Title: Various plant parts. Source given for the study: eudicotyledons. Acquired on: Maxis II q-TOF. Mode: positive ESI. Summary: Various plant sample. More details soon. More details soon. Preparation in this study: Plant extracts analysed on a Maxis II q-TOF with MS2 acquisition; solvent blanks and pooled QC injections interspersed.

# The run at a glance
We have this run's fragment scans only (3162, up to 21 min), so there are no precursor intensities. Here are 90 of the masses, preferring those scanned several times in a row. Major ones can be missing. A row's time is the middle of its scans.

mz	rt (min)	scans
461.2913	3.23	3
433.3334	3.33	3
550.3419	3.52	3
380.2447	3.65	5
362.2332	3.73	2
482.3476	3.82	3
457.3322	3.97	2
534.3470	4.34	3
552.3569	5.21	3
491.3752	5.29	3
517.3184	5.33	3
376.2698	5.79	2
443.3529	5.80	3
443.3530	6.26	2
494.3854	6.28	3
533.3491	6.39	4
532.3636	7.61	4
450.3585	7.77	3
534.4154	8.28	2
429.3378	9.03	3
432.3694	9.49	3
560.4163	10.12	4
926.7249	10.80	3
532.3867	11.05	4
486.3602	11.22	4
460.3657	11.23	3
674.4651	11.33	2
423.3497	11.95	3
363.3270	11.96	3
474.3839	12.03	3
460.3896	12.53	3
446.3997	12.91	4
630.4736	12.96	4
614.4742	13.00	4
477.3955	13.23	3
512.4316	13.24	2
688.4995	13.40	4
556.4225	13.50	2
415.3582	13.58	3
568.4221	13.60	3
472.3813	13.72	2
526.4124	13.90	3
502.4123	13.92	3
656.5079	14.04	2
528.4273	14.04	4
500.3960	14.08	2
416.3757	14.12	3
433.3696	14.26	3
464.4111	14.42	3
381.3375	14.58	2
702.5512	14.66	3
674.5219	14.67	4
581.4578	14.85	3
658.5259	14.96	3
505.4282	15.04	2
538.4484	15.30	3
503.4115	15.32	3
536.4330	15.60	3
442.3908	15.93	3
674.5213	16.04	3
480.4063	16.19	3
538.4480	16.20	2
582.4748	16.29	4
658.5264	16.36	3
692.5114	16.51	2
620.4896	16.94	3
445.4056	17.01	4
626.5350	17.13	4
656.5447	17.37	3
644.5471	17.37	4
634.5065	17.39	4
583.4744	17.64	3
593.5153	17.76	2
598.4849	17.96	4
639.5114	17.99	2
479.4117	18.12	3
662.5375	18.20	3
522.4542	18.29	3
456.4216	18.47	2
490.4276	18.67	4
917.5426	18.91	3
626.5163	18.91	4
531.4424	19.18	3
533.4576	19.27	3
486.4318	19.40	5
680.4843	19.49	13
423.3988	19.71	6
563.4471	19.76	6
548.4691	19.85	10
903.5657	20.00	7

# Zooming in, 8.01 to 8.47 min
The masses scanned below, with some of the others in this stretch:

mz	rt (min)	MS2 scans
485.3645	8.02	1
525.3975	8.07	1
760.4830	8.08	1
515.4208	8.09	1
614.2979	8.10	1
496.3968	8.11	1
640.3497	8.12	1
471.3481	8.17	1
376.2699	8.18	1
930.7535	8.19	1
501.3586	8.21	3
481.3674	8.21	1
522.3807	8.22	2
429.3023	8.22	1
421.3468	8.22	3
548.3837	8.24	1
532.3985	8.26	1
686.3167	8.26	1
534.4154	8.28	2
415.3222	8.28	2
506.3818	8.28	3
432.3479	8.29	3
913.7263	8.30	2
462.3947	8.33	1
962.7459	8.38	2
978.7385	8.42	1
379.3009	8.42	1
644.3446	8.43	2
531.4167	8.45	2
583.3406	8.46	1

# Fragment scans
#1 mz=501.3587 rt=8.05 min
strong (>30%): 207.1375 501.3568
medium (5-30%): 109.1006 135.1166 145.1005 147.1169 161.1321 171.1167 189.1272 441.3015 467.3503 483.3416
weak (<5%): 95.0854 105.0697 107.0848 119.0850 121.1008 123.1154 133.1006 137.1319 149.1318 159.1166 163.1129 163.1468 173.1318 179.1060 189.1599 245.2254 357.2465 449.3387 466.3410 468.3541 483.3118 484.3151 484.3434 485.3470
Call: Ion formula probably C31H49O5+.
Annotated peaks: 95.0854 C7H11+; 105.0697 C8H9+; 109.1006 C8H13+; 119.0850 C9H11+; 163.1129 C11H15O+; 171.1167 C13H15+; 189.1272 C13H17O+; 207.1375 C13H19O2+; 441.3015 C28H41O4+ loss of C3H8O; 501.3568 C31H49O5+ precursor

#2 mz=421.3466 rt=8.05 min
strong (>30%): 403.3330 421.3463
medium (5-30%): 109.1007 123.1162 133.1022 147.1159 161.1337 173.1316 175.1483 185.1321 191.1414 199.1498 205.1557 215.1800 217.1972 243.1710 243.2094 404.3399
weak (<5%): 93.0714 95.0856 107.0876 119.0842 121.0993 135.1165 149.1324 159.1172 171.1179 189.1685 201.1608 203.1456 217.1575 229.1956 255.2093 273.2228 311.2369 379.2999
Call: Ion formula probably C30H45O+. May be an in-source fragment.

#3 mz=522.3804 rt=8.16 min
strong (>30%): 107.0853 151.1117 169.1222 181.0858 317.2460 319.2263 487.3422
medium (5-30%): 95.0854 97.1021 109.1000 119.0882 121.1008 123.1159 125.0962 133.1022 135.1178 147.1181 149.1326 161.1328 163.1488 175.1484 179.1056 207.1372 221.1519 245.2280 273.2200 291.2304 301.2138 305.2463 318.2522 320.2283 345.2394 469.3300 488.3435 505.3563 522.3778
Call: Likely formula C30H48O6 ([M+NH4]+, ion C30H52NO6+).
Annotated peaks: 95.0854 C7H11+; 97.1021 C7H13+; 107.0853 C8H11+; 125.0962 C8H13O+; 151.1117 C10H15O+; 169.1222 C10H17O2+; 181.0858 C10H13O3+; 245.2280 C18H29+; 319.2263 C20H31O3+; 469.3300 C30H45O4+ loss of 2 H2O + NH3; 487.3422 C30H47O5+ loss of H2O + NH3; 505.3563 C30H49O6+ loss of NH3; 522.3778 C30H52NO6+ precursor

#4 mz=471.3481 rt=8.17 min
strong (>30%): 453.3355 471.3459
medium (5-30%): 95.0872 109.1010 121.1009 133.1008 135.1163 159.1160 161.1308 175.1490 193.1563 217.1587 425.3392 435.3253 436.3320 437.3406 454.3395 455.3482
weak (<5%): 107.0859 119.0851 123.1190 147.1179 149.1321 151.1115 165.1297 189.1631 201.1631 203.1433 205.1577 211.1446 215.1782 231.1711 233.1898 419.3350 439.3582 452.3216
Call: Likely formula C30H46O4 ([M+H]+, ion C30H47O4+).
Annotated peaks: 107.0859 C8H11+; 109.1010 C8H13+; 119.0851 C9H11+; 151.1115 C10H15O+; 203.1433 C14H19O+; 217.1587 C15H21O+; 233.1898 C16H25O+; 435.3253 C30H43O2+ loss of 2 H2O; 453.3355 C30H45O3+ loss of H2O; 471.3459 C30H47O4+ precursor

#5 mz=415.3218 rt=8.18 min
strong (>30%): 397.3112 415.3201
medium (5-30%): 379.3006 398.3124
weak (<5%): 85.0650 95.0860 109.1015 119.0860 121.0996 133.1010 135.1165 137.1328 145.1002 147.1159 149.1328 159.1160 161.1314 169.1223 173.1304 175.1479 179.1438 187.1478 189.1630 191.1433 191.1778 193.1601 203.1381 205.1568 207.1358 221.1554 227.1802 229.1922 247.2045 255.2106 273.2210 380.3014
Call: Level 3: related to the [M+H-H2O]+ ion of a known compound, CC(CCC(=O)O)C1CCC2C3CC(=O)C4CC(O)CCC4(C)C3CCC12C, with +C3H6 (+42.0470 Da). That gives C27H43O3+. The scaffold is a hypothesis.
Annotated peaks: 95.0860 C7H11+; 109.1015 C8H13+; 119.0860 C9H11+; 137.1328 C10H17+; 187.1478 C14H19+; 193.1601 C13H21O+; 227.1802 C17H23+; 255.2106 C19H27+; 273.2210 C19H29O+; 379.3006 C27H39O+ loss of 2 H2O; 397.3112 C27H41O2+ loss of H2O; 415.3201 C27H43O3+ precursor

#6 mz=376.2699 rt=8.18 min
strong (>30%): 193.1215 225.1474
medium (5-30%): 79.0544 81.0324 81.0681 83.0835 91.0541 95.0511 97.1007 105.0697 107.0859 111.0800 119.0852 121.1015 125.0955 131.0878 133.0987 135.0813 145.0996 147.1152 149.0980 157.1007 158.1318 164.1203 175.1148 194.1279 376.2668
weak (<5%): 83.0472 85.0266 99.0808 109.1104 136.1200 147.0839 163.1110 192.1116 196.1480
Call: Fragments with one fitting formula: 107.0859 C8H11+, 105.0697 C8H9+, 97.1007 C7H13+, 91.0541 C7H7+, 79.0544 C6H7+.

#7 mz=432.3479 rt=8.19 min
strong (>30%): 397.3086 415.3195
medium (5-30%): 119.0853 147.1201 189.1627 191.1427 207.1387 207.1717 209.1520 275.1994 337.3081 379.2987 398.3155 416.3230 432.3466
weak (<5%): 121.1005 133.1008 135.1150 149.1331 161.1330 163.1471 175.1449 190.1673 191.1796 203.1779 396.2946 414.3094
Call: Ion formula C27H46NO3+; adduct and structure open. A better scan would help confirm this.

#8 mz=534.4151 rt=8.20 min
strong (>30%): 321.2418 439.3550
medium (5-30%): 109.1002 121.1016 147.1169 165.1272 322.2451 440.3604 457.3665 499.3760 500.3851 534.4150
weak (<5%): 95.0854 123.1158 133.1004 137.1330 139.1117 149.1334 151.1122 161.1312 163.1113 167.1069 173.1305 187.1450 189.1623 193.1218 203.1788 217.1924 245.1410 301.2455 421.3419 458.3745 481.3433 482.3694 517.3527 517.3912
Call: Likely formula C32H52O5 ([M+NH4]+, ion C32H56NO5+). A better scan would help confirm this.
Annotated peaks: 165.1272 C11H17O+; 321.2418 C20H33O3+; 457.3665 C30H49O3+ loss of C2H7NO2; 534.4150 C32H56NO5+ precursor

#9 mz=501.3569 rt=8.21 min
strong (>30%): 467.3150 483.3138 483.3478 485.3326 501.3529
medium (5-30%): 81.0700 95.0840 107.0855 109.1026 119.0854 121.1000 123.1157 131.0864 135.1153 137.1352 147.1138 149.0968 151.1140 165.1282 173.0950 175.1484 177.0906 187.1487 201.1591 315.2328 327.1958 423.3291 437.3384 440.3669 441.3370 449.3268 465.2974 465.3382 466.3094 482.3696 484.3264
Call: Precursor loses H2O to 483.3478, 2 H2O to 465.3382, C2H4O2 to 441.3370. Fragments with one fitting formula: 131.0864 C10H11+, 119.0854 C9H11+, 109.1026 C8H13+, 107.0855 C8H11+, 81.0700 C6H9+.

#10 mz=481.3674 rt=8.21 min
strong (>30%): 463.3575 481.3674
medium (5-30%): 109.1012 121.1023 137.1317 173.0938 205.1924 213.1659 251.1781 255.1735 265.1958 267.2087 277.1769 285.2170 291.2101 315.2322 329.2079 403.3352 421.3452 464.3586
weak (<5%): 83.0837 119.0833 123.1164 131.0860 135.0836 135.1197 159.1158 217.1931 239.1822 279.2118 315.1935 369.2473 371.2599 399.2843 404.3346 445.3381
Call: Ion formula probably C32H49O3+. May be an in-source fragment.

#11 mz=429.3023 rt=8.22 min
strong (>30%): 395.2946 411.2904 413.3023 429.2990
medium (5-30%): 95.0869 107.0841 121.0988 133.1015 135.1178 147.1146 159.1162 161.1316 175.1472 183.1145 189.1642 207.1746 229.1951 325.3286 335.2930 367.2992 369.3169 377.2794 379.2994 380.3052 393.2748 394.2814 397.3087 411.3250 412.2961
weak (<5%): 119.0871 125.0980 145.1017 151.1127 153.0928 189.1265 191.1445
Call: Ion formula probably C27H41O4+. May be an in-source fragment.

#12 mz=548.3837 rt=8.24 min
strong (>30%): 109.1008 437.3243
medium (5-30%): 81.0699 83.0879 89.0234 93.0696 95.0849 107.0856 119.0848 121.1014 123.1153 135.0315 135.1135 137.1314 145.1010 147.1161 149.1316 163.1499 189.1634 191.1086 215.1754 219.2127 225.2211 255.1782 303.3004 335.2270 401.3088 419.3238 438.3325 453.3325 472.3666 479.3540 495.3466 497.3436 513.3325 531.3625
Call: Fragments with one fitting formula: 107.0856 C8H11+, 93.0696 C7H9+, 89.0234 C3H5O3+, 81.0699 C6H9+.

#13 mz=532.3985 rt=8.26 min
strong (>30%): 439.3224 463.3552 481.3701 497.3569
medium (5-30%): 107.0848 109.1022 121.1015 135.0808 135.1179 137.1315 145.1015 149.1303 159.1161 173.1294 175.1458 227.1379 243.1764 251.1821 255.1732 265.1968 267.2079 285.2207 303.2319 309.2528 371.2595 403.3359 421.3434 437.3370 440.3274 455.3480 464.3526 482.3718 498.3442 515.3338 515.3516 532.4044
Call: Ion formula probably C32H54NO5+. A better scan would help confirm this.

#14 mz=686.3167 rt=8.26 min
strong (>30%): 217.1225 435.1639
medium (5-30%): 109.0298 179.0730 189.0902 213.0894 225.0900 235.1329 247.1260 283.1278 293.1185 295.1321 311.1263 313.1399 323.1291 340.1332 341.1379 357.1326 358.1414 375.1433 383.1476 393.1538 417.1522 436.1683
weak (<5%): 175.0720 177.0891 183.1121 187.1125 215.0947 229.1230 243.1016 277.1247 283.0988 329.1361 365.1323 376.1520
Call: Fragments with one fitting formula: 109.0298 C6H5O2+. Tentative formulas, best first: C29H53NO15P+, score 0.16.

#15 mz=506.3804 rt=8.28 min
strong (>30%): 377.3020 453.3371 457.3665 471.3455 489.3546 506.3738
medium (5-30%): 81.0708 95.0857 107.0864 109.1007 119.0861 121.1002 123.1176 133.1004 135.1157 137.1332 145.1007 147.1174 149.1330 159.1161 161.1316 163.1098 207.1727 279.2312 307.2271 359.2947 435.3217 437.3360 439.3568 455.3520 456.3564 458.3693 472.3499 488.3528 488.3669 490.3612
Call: Likely formula C30H48O5 ([M+NH4]+, ion C30H52NO5+).

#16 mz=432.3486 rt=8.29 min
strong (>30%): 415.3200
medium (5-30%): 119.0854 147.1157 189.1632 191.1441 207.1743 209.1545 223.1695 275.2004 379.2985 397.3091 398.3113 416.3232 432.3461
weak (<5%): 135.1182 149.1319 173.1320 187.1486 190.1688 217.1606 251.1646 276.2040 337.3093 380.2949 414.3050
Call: Ion formula C27H46NO3+; adduct and structure open.
Annotated peaks: 119.0854 C9H11+; 191.1441 C13H19O+; 207.1743 C14H23O+; 209.1545 C13H21O2+; 223.1695 C14H23O2+; 251.1646 C15H23O3+; 275.2004 C18H27O2+; 337.3093 C22H41O2+ loss of C5H5NO; 379.2985 C27H39O+ loss of 2 H2O + NH3; 397.3091 C27H41O2+ loss of H2O + NH3; 415.3200 C27H43O3+ loss of NH3; 432.3461 C27H46NO3+ precursor

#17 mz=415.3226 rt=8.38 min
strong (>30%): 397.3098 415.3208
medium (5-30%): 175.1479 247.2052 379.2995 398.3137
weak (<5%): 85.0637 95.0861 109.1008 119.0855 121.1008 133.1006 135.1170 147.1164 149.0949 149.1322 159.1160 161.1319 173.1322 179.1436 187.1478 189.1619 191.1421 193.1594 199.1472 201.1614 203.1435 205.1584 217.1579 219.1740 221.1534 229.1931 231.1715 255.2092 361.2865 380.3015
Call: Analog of 9-acetyl-17-hydroxy-10,14-dimethyl-20-oxahexacyclo[11.9.0.0<2,10>.0<4,9>.0<14, 19>.0<19,21>]docosane (CC(=O)C12CCCCC1CC1C3CC4OC45CC(O)CCC5(C)C3CCC12C); mass difference +28.0313, +C2H4. Likely C27H42O3, observed as [M+H]+. The formula is firmer than the structure.
Annotated peaks: 95.0861 C7H11+; 109.1008 C8H13+; 119.0855 C9H11+; 173.1322 C13H17+; 179.1436 C12H19O+; 187.1478 C14H19+; 193.1594 C13H21O+; 203.1435 C14H19O+; 205.1584 C14H21O+; 219.1740 C15H23O+; 221.1534 C14H21O2+; 379.2995 C27H39O+ loss of 2 H2O; 397.3098 C27H41O2+ loss of H2O; 415.3208 C27H43O3+ precursor

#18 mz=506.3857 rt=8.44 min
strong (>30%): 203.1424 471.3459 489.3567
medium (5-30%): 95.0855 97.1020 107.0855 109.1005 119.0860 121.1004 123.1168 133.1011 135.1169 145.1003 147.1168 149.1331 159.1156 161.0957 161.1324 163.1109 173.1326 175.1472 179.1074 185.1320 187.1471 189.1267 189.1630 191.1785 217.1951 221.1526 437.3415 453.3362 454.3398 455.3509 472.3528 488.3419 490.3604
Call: Likely formula C30H48O5 ([M+NH4]+, ion C30H52NO5+).
Annotated peaks: 95.0855 C7H11+; 97.1020 C7H13+; 107.0855 C8H11+; 109.1005 C8H13+; 119.0860 C9H11+; 161.0957 C11H13O+; 173.1326 C13H17+; 179.1074 C11H15O2+; 185.1320 C14H17+; 217.1951 C16H25+; 453.3362 C30H45O3+ loss of 2 H2O + NH3; 471.3459 C30H47O4+ loss of H2O + NH3; 489.3567 C30H49O5+ loss of NH3

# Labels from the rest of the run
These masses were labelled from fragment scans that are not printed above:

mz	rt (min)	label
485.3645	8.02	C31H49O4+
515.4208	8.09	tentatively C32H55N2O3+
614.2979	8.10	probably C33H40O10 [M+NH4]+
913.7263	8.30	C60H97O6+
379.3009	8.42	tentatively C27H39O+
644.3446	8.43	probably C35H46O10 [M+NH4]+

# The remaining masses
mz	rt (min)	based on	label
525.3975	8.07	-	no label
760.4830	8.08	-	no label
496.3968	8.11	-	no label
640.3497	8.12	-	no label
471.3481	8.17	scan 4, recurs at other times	probably C30H46O4 [M+H]+ (perhaps background, or a peak's tail)
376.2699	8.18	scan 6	no label
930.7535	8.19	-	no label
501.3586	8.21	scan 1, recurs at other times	tentatively C31H49O5+ (perhaps background, or a peak's tail)
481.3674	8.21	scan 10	tentatively C32H49O3+
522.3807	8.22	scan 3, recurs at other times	probably C30H48O6 [M+NH4]+ (perhaps background, or a peak's tail)
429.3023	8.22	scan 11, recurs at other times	tentatively C27H41O4+ (perhaps background, or a peak's tail)
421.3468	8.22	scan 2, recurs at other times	tentatively C30H45O+ (perhaps background, or a peak's tail)
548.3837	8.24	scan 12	no label
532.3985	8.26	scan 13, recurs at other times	tentatively C32H54NO5+ (perhaps background, or a peak's tail)
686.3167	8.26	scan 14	no label
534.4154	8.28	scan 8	probably C32H52O5 [M+NH4]+
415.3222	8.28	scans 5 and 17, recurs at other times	probably C27H42O3 [M+H]+ (perhaps background, or a peak's tail)
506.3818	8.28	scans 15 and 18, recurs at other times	probably C30H48O5 [M+NH4]+ (perhaps background, or a peak's tail)
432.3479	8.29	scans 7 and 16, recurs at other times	probably C27H46NO3+ (perhaps background, or a peak's tail)
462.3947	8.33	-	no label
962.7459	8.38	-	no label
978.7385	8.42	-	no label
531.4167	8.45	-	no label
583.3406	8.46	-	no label